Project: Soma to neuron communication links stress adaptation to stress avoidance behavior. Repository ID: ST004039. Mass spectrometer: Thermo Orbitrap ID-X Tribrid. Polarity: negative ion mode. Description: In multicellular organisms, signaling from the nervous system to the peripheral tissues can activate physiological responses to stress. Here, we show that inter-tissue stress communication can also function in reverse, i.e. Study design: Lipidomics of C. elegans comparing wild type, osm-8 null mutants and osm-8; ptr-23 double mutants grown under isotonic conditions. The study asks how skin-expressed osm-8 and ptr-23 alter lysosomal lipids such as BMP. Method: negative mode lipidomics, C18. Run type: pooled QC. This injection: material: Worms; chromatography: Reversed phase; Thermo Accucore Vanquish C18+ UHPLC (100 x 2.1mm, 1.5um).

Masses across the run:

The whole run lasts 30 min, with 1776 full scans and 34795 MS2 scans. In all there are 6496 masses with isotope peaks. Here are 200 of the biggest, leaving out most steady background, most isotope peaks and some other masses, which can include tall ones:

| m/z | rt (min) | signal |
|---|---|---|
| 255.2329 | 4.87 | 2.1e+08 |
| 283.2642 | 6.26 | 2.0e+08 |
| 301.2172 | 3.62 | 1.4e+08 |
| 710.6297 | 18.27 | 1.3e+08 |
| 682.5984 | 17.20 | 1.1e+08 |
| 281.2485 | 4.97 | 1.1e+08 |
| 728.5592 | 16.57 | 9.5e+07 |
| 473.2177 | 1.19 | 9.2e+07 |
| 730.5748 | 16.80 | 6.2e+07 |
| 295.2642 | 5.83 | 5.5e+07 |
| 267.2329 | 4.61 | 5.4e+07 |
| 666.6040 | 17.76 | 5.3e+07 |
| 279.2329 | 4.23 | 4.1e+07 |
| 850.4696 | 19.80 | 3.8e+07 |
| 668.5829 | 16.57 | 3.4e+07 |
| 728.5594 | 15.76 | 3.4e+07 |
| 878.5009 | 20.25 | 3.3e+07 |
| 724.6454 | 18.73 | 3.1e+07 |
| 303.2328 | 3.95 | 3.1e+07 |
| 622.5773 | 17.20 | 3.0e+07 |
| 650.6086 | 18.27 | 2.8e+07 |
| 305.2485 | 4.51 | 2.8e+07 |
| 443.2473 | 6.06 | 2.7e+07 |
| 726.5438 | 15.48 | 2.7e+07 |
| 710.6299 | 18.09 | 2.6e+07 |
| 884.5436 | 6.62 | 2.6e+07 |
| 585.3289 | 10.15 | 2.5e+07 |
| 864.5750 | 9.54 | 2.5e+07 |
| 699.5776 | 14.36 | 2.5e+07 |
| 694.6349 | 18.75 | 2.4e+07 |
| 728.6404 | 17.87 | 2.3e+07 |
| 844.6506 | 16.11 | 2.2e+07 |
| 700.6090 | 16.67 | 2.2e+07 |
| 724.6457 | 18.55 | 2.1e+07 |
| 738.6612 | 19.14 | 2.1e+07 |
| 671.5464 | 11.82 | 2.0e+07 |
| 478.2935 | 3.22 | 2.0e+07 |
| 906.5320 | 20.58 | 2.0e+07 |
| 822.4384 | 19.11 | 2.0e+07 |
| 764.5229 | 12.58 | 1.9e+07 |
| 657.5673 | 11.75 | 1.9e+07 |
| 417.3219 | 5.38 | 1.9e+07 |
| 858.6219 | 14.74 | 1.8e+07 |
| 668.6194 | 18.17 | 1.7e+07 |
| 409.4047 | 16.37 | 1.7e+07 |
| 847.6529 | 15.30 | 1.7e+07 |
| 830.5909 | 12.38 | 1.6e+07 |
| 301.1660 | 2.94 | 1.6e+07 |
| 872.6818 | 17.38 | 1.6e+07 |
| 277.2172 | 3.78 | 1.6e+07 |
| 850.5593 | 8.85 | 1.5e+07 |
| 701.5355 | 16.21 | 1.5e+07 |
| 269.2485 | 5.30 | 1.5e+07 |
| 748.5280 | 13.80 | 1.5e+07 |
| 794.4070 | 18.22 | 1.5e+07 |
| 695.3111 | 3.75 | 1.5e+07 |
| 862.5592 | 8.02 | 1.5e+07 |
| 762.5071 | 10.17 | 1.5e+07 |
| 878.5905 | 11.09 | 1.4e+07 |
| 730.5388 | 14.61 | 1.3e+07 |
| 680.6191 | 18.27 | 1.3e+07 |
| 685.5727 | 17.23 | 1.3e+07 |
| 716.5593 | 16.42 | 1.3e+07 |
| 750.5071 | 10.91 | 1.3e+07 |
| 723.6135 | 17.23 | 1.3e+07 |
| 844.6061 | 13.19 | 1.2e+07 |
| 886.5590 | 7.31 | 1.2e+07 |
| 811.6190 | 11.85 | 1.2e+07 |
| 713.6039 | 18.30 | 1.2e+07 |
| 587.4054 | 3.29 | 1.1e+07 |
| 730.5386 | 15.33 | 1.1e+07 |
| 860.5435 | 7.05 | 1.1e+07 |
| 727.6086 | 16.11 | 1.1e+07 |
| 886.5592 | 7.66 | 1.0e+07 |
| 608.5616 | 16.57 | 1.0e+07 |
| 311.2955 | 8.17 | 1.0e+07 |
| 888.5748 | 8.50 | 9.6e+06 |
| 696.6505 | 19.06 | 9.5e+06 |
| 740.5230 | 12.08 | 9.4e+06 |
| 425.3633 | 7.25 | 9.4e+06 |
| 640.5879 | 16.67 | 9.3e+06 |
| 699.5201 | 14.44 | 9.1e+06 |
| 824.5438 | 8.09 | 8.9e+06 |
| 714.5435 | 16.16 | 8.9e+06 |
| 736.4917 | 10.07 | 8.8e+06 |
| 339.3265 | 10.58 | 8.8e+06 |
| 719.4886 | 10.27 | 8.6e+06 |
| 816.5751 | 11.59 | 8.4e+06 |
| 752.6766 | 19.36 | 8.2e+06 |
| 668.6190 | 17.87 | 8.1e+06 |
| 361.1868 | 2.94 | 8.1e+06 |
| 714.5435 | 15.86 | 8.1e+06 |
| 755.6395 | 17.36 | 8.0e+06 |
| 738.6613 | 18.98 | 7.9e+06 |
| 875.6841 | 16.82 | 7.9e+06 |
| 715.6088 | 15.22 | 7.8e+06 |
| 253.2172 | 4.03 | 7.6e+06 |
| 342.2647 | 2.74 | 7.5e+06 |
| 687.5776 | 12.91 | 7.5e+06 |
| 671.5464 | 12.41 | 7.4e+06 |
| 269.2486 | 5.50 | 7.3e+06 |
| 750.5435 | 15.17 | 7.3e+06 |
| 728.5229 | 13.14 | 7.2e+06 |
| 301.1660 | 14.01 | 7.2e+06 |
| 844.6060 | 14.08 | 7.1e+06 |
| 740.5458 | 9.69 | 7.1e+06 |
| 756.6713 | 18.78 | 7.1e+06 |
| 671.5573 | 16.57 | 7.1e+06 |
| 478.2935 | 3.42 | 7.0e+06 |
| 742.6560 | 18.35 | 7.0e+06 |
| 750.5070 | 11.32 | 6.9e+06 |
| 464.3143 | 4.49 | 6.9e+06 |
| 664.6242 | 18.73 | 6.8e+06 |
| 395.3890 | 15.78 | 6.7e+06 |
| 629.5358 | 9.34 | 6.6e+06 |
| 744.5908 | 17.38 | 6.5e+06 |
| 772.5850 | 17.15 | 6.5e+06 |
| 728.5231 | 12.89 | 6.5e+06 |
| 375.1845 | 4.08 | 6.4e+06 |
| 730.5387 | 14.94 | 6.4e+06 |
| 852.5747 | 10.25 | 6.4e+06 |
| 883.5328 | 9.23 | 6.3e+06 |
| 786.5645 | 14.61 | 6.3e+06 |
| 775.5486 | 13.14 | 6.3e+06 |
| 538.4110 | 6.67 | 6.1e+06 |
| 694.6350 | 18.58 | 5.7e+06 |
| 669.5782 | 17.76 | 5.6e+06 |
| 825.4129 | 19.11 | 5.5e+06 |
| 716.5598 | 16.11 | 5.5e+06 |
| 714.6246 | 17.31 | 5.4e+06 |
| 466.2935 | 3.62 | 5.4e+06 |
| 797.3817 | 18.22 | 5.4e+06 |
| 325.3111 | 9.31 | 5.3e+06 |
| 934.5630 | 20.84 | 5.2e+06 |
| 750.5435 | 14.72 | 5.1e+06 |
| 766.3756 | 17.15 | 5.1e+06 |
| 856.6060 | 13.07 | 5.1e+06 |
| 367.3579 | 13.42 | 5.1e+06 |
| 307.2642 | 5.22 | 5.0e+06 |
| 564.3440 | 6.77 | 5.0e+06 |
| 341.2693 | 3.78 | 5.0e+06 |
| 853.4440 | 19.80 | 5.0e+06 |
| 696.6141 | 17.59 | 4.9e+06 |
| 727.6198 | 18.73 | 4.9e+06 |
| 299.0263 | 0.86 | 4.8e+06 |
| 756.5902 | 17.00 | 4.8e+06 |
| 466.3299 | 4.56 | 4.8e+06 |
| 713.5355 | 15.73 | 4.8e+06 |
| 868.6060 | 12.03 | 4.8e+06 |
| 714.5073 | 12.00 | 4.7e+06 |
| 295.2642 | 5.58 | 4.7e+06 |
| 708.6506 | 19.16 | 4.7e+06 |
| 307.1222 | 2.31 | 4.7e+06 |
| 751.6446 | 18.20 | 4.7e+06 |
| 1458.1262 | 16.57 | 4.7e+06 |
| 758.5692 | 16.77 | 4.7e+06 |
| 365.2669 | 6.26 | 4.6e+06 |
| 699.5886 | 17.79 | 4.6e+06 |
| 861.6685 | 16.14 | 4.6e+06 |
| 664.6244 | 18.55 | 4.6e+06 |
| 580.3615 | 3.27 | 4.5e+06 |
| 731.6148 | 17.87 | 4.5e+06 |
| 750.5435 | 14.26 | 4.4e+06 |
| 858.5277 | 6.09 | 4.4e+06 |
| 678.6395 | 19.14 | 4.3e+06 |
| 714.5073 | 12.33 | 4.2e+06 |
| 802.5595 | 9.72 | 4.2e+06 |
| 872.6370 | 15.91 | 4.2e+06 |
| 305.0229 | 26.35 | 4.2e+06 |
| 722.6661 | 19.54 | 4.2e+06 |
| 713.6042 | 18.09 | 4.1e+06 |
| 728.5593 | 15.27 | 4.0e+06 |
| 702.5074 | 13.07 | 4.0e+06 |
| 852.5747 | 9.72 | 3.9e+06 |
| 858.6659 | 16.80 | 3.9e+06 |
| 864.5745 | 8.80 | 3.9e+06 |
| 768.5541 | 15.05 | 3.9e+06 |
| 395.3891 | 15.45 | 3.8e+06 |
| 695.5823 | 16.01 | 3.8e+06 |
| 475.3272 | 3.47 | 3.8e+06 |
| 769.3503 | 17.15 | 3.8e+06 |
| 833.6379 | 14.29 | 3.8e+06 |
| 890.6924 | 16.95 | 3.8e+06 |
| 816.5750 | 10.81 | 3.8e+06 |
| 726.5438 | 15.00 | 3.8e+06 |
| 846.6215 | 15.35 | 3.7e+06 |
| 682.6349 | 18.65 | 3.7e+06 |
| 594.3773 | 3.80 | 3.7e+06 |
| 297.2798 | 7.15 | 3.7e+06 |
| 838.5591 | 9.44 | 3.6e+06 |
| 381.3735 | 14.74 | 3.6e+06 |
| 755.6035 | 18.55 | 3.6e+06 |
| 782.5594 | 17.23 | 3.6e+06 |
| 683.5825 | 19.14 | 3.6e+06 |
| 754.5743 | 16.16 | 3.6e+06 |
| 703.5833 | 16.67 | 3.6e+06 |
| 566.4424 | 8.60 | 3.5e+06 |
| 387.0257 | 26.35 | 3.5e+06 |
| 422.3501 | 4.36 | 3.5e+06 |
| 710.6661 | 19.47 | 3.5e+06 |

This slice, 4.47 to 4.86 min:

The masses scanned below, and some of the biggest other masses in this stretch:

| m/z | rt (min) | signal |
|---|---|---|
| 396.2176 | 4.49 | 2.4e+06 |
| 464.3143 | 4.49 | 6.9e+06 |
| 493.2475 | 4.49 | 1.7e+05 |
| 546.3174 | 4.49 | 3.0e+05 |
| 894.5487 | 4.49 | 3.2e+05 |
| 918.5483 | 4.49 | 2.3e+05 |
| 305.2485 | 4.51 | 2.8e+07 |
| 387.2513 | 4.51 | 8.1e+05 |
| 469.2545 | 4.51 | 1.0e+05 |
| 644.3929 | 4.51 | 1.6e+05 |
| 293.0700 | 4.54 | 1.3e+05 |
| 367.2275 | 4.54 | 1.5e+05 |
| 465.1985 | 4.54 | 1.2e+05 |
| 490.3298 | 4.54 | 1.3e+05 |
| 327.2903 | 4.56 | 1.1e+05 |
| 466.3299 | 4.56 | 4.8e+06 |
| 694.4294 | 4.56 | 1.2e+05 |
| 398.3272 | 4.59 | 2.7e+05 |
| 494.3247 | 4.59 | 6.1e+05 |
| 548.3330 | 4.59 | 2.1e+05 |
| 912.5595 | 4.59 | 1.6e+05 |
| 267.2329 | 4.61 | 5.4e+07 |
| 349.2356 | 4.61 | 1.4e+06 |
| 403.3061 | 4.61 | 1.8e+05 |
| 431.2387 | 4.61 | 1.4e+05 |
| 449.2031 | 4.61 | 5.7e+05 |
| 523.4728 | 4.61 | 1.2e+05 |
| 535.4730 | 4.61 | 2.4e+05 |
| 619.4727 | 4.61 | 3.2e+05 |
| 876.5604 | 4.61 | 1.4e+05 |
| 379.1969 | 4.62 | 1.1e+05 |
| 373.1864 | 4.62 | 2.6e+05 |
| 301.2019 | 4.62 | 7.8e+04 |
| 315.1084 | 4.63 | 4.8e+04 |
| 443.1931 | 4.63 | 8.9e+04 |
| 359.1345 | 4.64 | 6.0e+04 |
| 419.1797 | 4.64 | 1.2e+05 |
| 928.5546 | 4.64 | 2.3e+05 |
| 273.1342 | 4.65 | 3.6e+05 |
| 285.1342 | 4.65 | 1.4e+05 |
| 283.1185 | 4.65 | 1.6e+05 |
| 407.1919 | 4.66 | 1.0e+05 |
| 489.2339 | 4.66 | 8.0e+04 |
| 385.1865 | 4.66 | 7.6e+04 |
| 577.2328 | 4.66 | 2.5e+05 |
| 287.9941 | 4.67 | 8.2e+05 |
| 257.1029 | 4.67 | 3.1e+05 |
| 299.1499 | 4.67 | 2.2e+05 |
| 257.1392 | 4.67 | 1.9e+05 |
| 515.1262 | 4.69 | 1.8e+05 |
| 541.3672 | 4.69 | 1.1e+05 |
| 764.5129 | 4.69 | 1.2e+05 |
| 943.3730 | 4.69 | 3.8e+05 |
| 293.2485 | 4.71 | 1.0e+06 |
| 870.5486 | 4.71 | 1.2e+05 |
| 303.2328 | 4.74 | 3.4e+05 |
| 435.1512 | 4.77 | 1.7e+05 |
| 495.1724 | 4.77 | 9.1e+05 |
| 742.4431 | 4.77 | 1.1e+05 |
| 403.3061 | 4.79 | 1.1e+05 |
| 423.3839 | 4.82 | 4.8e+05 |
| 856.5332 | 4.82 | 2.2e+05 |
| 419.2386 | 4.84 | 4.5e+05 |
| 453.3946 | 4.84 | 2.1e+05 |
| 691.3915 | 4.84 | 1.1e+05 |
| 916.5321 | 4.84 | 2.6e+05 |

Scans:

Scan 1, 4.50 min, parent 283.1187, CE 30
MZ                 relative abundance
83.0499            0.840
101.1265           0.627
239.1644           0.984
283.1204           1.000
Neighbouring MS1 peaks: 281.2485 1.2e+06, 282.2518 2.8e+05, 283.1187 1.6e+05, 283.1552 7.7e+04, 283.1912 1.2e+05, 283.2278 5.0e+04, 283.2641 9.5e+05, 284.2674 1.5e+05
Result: Ion formula probably C14H19O6-. This scan alone may not settle the call. The spectrum may be mixed.

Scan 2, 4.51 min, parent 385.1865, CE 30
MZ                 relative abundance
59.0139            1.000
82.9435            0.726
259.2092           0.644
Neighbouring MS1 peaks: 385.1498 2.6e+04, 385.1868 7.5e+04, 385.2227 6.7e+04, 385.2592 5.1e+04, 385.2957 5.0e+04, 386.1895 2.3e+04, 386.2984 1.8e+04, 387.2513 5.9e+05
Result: Ion formula probably C19H29O8-. This scan alone may not settle the call. The spectrum may be mixed.

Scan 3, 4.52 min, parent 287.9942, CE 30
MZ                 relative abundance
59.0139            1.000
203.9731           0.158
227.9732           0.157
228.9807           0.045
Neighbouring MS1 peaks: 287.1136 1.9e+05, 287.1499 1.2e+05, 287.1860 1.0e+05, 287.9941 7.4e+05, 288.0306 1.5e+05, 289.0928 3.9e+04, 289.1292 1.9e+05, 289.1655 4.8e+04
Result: Candidate ion formulas, none certain: C8H8N3O5P2-, score 0.61. If right, neutral C8H9N3O5P2, [M-H]-. If C8H8N3O5P2-: assigned product ions: 227.9732 C6H4N3O3P2-, 203.9731 C4H4N3O3P2-, 59.0139 C2H3O2-. Neutral losses: C2H4O2 to 227.9732.

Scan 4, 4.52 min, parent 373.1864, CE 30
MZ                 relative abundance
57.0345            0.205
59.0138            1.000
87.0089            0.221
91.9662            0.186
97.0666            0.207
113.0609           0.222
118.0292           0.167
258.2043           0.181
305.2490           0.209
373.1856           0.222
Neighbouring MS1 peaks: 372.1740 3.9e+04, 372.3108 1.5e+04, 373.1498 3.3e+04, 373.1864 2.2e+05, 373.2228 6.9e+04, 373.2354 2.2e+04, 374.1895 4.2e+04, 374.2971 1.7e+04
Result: Composition C18H29O8-; not identified further.
Peaks:
- 57.0345 C3H5O-
- 59.0138 C2H3O2-
- 87.0089 C3H3O3-
- 97.0666 C6H9O-
- 113.0609 C6H9O2-
- 373.1856 precursor

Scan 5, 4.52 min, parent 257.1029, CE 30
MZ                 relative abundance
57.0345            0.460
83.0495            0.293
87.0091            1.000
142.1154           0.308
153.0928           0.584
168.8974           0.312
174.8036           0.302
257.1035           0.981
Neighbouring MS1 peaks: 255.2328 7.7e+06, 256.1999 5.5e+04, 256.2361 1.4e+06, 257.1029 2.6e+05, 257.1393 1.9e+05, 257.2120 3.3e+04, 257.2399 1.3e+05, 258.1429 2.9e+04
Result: Ion formula probably C12H17O6-. The spectrum may be mixed.
Peaks:
- 57.0345 C3H5O-
- 83.0495 C5H7O-
- 87.0091 C3H3O3-
- 153.0928 C9H13O2-
- 257.1035 precursor
Possible structures for C12H18O6 [M-H]- (probability):
- 2,7-diacetyloctanedioic acid, CC(=O)C(CCCCC(C(C)=O)C(=O)O)C(=O)O, p=0.06
- 2,6-diacetyl-3-methylheptanedioic acid, CC(=O)C(CCC(C)C(C(C)=O)C(=O)O)C(=O)O, p=0.06
- CCCC(=O)CC=C(C(=O)O)C(C)(O)C(=O)OC (in silico), p=0.06
- other, p=0.82

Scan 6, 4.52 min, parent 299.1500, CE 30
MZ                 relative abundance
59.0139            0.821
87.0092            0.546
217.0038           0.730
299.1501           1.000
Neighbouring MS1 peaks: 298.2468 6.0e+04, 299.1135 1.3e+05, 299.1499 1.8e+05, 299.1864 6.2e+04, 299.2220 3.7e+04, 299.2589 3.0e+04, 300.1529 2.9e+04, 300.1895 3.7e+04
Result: Composition C15H23O6-; not identified further. Another ion of the same compound would help confirm this.
Peaks:
- 59.0139 C2H3O2-
- 87.0092 C3H3O3-
- 299.1501 precursor

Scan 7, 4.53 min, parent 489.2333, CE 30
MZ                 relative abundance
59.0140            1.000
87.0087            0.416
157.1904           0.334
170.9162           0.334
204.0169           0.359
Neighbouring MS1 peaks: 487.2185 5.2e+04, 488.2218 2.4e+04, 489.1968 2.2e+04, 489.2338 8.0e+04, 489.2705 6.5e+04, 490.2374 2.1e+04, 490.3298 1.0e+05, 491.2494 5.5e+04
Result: Ion formula probably C23H37O11-. Another ion of the same compound would help confirm this. The spectrum may be mixed.
Peaks:
- 59.0140 C2H3O2-
- 87.0087 C3H3O3-

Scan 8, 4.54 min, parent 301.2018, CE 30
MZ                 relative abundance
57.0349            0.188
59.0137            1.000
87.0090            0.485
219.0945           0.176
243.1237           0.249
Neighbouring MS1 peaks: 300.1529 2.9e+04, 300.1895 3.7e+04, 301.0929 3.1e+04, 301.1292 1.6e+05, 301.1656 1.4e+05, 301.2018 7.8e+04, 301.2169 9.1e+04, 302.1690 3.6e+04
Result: Composition C16H29O5-; not identified further.
Peaks:
- 57.0349 C3H5O-
- 59.0137 C2H3O2-
- 87.0090 C3H3O3-
- 243.1237 C12H19O5- (C4H10 lost)

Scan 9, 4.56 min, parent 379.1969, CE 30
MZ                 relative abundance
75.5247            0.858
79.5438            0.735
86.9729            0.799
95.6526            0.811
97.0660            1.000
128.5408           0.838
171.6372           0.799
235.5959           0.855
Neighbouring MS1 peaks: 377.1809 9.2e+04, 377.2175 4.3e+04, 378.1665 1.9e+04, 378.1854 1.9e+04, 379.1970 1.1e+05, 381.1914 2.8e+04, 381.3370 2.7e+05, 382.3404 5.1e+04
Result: Ion formula probably C17H31O9-. This scan alone may not settle the call. Some main peaks are unassigned, so the spectrum may be mixed.

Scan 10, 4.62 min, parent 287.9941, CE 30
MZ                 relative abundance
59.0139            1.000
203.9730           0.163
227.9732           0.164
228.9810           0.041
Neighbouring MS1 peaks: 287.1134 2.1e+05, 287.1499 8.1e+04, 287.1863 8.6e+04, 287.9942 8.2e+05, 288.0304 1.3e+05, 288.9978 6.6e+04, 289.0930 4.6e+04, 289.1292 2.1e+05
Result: Candidate ion formulas, none certain: C8H8N3O5P2-, score 0.79; C6H11NO8PS-, score 0.20. If right, neutral C8H9N3O5P2, [M-H]-. If C8H8N3O5P2-: peaks explained: 227.9732 C6H4N3O3P2-, 203.9730 C4H4N3O3P2-, 59.0139 C2H3O2-. Neutral losses: C2H4O2 to 227.9732.

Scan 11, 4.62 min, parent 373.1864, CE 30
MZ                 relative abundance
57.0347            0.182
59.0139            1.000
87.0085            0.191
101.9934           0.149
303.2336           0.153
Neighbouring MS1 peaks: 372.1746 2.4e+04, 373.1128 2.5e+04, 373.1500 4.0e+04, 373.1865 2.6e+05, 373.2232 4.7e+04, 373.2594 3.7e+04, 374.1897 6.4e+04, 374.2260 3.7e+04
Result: Composition C18H29O8-; not identified further.
Peaks:
- 57.0347 C3H5O-
- 59.0139 C2H3O2-
- 87.0085 C3H3O3-

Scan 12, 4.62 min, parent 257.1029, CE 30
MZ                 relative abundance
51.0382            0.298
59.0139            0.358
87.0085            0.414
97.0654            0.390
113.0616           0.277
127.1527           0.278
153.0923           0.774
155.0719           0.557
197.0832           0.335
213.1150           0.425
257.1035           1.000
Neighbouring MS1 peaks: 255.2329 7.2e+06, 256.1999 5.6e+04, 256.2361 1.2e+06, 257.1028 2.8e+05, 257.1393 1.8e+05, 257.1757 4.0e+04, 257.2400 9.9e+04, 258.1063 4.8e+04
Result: Ion formula probably C12H17O6-. The spectrum may be mixed.
Peaks:
- 59.0139 C2H3O2-
- 87.0085 C3H3O3-
- 97.0654 C6H9O-
- 113.0616 C6H9O2-
- 153.0923 C9H13O2-
- 155.0719 C8H11O3-
- 257.1035 precursor

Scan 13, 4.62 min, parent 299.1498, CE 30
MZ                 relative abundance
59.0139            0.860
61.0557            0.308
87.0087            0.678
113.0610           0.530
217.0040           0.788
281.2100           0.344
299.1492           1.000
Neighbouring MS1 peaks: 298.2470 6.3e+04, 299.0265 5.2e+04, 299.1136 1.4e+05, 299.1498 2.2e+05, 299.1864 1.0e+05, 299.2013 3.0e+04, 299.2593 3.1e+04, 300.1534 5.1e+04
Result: Composition C15H23O6-; not identified further. Another ion of the same compound would help confirm this.
Peaks:
- 59.0139 C2H3O2-
- 87.0087 C3H3O3-
- 113.0610 C6H9O2-
- 299.1492 precursor

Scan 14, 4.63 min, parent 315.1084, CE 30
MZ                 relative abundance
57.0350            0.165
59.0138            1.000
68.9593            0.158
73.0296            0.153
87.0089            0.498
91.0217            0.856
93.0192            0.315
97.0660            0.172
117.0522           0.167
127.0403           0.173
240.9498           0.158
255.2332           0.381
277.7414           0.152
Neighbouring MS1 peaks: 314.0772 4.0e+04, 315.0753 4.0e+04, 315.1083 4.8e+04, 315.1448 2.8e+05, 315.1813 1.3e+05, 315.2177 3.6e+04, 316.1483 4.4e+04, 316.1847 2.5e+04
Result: Composition C14H19O8-; not identified further. Another ion of the same compound would help confirm this.
Peaks:
- 57.0350 C3H5O-
- 59.0138 C2H3O2-
- 73.0296 C3H5O2-
- 87.0089 C3H3O3-
- 93.0192 C2H5O4-
- 97.0660 C6H9O-
- 127.0403 C6H7O3-

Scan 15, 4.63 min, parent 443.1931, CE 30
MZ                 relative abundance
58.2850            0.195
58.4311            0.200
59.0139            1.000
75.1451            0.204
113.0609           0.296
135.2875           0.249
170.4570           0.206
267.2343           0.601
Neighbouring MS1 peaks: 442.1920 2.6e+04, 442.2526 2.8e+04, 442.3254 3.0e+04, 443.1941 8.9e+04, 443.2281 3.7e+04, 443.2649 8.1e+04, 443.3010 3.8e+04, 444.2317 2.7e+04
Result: Ion formula probably C21H31O10-. Another ion of the same compound would help confirm this. The spectrum may be mixed.

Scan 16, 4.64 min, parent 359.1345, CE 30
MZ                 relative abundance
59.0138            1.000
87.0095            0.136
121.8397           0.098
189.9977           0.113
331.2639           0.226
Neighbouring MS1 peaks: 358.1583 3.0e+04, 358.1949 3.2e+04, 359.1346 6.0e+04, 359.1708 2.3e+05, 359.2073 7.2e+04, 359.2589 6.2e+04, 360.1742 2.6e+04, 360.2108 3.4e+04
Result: Composition C16H23O9-; not identified further.
Peaks:
- 59.0138 C2H3O2-
- 87.0095 C3H3O3-

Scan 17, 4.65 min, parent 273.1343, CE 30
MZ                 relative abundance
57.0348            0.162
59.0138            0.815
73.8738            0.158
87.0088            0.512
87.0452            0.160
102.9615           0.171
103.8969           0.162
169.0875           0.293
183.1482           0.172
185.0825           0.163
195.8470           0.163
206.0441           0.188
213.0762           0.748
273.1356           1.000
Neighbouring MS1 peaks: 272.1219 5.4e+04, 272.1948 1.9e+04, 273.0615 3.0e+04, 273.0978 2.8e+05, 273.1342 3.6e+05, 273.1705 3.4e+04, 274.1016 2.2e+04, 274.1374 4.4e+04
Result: Composition C13H21O6-; not identified further.
Peaks:
- 57.0348 C3H5O-
- 59.0138 C2H3O2-
- 87.0088 C3H3O3-
- 87.0452 C4H7O2-
- 169.0875 C9H13O3-
- 185.0825 C9H13O4- (C4H8O2 lost)
- 213.0762 C10H13O5- (C3H8O lost)
- 273.1356 precursor

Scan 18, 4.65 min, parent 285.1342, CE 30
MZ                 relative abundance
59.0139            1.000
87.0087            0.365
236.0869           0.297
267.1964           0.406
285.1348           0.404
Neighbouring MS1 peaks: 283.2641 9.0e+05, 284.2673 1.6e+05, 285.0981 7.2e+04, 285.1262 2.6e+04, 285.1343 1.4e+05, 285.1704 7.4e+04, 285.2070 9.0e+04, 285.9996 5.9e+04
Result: Ion formula probably C14H21O6-. The spectrum may be mixed.
Peaks:
- 59.0139 C2H3O2-
- 87.0087 C3H3O3-
- 285.1348 precursor

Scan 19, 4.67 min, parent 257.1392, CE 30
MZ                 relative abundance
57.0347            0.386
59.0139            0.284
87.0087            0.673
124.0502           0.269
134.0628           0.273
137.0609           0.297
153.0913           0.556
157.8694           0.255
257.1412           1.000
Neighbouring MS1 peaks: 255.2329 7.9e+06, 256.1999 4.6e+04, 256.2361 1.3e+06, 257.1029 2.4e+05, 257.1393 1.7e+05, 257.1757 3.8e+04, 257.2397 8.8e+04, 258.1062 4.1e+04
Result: Composition C13H21O5-; not identified further.
Peaks:
- 57.0347 C3H5O-
- 59.0139 C2H3O2-
- 87.0087 C3H3O3-
- 137.0609 C8H9O2-
- 153.0913 C9H13O2-
- 257.1412 precursor

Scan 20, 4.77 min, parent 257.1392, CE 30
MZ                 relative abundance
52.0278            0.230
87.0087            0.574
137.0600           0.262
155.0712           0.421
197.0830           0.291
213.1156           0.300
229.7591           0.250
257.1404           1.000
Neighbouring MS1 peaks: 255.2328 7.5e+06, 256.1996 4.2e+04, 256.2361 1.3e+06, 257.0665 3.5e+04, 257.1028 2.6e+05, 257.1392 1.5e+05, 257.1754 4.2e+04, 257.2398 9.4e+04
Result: Composition C13H21O5-; not identified further. This scan alone may not settle the call. The spectrum may be mixed.
Peaks:
- 87.0087 C3H3O3-
- 137.0600 C8H9O2-
- 155.0712 C8H11O3-
- 257.1404 precursor

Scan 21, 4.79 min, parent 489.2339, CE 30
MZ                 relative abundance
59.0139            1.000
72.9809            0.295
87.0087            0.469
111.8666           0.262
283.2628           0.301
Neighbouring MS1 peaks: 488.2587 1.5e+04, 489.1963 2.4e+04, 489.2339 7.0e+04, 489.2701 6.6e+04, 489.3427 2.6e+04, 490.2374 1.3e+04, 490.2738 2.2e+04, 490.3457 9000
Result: Ion formula probably C23H37O11-. Another ion of the same compound would help confirm this. The spectrum may be mixed.
Peaks:
- 59.0139 C2H3O2-
- 87.0087 C3H3O3-

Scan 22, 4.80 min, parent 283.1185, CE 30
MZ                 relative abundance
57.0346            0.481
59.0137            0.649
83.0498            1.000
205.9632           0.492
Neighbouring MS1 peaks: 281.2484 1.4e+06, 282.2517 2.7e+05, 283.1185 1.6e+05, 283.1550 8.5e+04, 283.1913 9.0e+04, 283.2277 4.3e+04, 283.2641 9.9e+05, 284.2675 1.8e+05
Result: Composition C14H19O6-; not identified further.
Peaks:
- 57.0346 C3H5O-
- 59.0137 C2H3O2-
- 83.0498 C5H7O-

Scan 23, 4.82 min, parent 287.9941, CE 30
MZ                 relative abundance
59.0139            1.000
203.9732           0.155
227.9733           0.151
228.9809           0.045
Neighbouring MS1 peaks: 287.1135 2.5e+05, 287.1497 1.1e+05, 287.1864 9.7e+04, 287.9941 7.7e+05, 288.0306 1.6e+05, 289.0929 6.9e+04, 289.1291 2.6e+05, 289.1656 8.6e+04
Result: Candidate ion formulas, none certain: C8H8N3O5P2-, score 0.79; C6H11NO8PS-, score 0.11. If right, neutral C8H9N3O5P2, [M-H]-. If C8H8N3O5P2-: fragments: 227.9733 C6H4N3O3P2-, 203.9732 C4H4N3O3P2-, 59.0139 C2H3O2-. Neutral losses: C2H4O2 to 227.9733.

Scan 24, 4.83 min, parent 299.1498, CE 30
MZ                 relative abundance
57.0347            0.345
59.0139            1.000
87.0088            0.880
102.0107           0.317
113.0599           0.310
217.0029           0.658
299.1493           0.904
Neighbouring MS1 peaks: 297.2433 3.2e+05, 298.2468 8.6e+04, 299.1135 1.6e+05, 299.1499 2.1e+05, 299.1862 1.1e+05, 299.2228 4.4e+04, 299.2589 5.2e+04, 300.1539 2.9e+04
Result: Ion formula probably C15H23O6-. This scan alone may not settle the call. The spectrum may be mixed.
Peaks:
- 57.0347 C3H5O-
- 59.0139 C2H3O2-
- 87.0088 C3H3O3-
- 113.0599 C6H9O2-
- 299.1493 precursor

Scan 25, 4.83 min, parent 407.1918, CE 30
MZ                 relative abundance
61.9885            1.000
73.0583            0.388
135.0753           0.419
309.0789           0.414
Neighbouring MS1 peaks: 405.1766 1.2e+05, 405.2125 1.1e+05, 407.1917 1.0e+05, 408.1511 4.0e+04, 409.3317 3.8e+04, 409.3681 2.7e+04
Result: Ion formula probably C18H31O10-. This scan alone may not settle the call. Some main peaks are unassigned, so the spectrum may be mixed.

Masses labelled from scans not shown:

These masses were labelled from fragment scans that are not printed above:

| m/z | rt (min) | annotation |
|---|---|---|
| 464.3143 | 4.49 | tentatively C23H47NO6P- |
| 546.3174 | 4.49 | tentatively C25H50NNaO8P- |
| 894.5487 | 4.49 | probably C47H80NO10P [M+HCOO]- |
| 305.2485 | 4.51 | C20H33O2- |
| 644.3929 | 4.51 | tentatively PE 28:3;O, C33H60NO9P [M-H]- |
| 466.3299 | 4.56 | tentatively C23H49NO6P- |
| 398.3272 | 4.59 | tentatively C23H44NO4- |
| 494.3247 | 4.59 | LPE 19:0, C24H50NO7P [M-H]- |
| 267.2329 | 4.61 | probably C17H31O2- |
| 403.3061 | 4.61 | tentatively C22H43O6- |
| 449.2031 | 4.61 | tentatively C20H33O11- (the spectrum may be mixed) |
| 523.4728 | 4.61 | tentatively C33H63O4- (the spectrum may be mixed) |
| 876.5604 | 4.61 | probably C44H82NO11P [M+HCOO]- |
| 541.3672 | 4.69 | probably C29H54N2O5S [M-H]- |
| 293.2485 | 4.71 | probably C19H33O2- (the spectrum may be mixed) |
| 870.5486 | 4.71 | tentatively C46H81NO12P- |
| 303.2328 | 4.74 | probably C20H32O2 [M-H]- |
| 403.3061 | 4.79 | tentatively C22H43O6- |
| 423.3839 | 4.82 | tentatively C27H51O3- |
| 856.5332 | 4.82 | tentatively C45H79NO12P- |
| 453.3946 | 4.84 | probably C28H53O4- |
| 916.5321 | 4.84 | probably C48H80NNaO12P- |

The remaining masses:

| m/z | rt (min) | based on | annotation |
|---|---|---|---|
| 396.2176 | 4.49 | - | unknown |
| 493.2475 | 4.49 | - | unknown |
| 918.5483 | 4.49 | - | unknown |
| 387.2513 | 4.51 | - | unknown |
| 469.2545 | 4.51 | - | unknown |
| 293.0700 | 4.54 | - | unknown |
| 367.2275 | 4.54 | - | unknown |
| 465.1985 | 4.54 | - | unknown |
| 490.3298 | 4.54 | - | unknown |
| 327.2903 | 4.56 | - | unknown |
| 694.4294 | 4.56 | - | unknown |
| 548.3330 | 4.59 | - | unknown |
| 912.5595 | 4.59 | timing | probably [M-H+CH3COONa]- of the molecule that gives 876.5604 (C44H82NO11P) |
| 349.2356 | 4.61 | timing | probably [M-H+CH3COONa]- of the molecule that gives 267.2329 (C17H32O2) |
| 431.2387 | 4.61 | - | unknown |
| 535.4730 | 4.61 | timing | probably [2M-H]- of the molecule that gives 267.2329 (C17H32O2) |
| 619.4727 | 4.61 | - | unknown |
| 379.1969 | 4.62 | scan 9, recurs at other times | tentatively C17H31O9- (the spectrum may be mixed) (perhaps background, or a peak's tail) |
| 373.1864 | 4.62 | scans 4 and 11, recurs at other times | C18H29O8- (perhaps background, or a peak's tail) |
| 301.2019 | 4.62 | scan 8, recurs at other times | C16H29O5- (perhaps background, or a peak's tail) |
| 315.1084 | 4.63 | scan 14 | probably C14H19O8- |
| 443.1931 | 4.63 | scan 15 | tentatively C21H31O10- (the spectrum may be mixed) |
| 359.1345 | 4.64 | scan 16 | C16H23O9- |
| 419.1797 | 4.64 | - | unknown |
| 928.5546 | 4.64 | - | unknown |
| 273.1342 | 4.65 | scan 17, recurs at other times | C13H21O6- (perhaps background, or a peak's tail) |
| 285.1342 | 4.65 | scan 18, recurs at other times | tentatively C14H21O6- (the spectrum may be mixed) (perhaps background, or a peak's tail) |
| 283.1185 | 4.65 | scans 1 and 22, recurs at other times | tentatively C14H19O6- (the spectrum may be mixed) (perhaps background, or a peak's tail) |
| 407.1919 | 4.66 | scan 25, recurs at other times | tentatively C18H31O10- (the spectrum may be mixed) (perhaps background, or a peak's tail) |
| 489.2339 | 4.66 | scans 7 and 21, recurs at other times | tentatively C23H37O11- (the spectrum may be mixed) (perhaps background, or a peak's tail) |
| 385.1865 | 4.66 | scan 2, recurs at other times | tentatively C19H29O8- (the spectrum may be mixed) (perhaps background, or a peak's tail) |
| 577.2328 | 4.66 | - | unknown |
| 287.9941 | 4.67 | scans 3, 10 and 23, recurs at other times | unknown (perhaps background, or a peak's tail) |
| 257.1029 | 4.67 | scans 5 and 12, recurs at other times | tentatively C12H17O6- (the spectrum may be mixed) (perhaps background, or a peak's tail) |
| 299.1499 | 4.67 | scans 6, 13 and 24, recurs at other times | probably C15H23O6- (perhaps background, or a peak's tail) |
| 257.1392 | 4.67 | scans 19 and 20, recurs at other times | C13H21O5- (perhaps background, or a peak's tail) |
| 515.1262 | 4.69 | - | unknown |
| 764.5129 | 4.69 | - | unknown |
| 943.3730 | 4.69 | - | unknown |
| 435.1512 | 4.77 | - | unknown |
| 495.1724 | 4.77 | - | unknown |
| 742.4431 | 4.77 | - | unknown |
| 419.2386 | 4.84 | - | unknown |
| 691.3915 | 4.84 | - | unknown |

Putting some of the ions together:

- At 4.61 min, 2 masses probably come from one molecule, C44H82NO11P: 876.5604 [M+HCOO]- and 912.5595 [M-H+CH3COONa]-.
- At 4.61 min, 3 masses probably come from one molecule, C17H32O2: 267.2329 [M-H]-, 349.2356 [M-H+CH3COONa]- and 535.4730 [2M-H]-.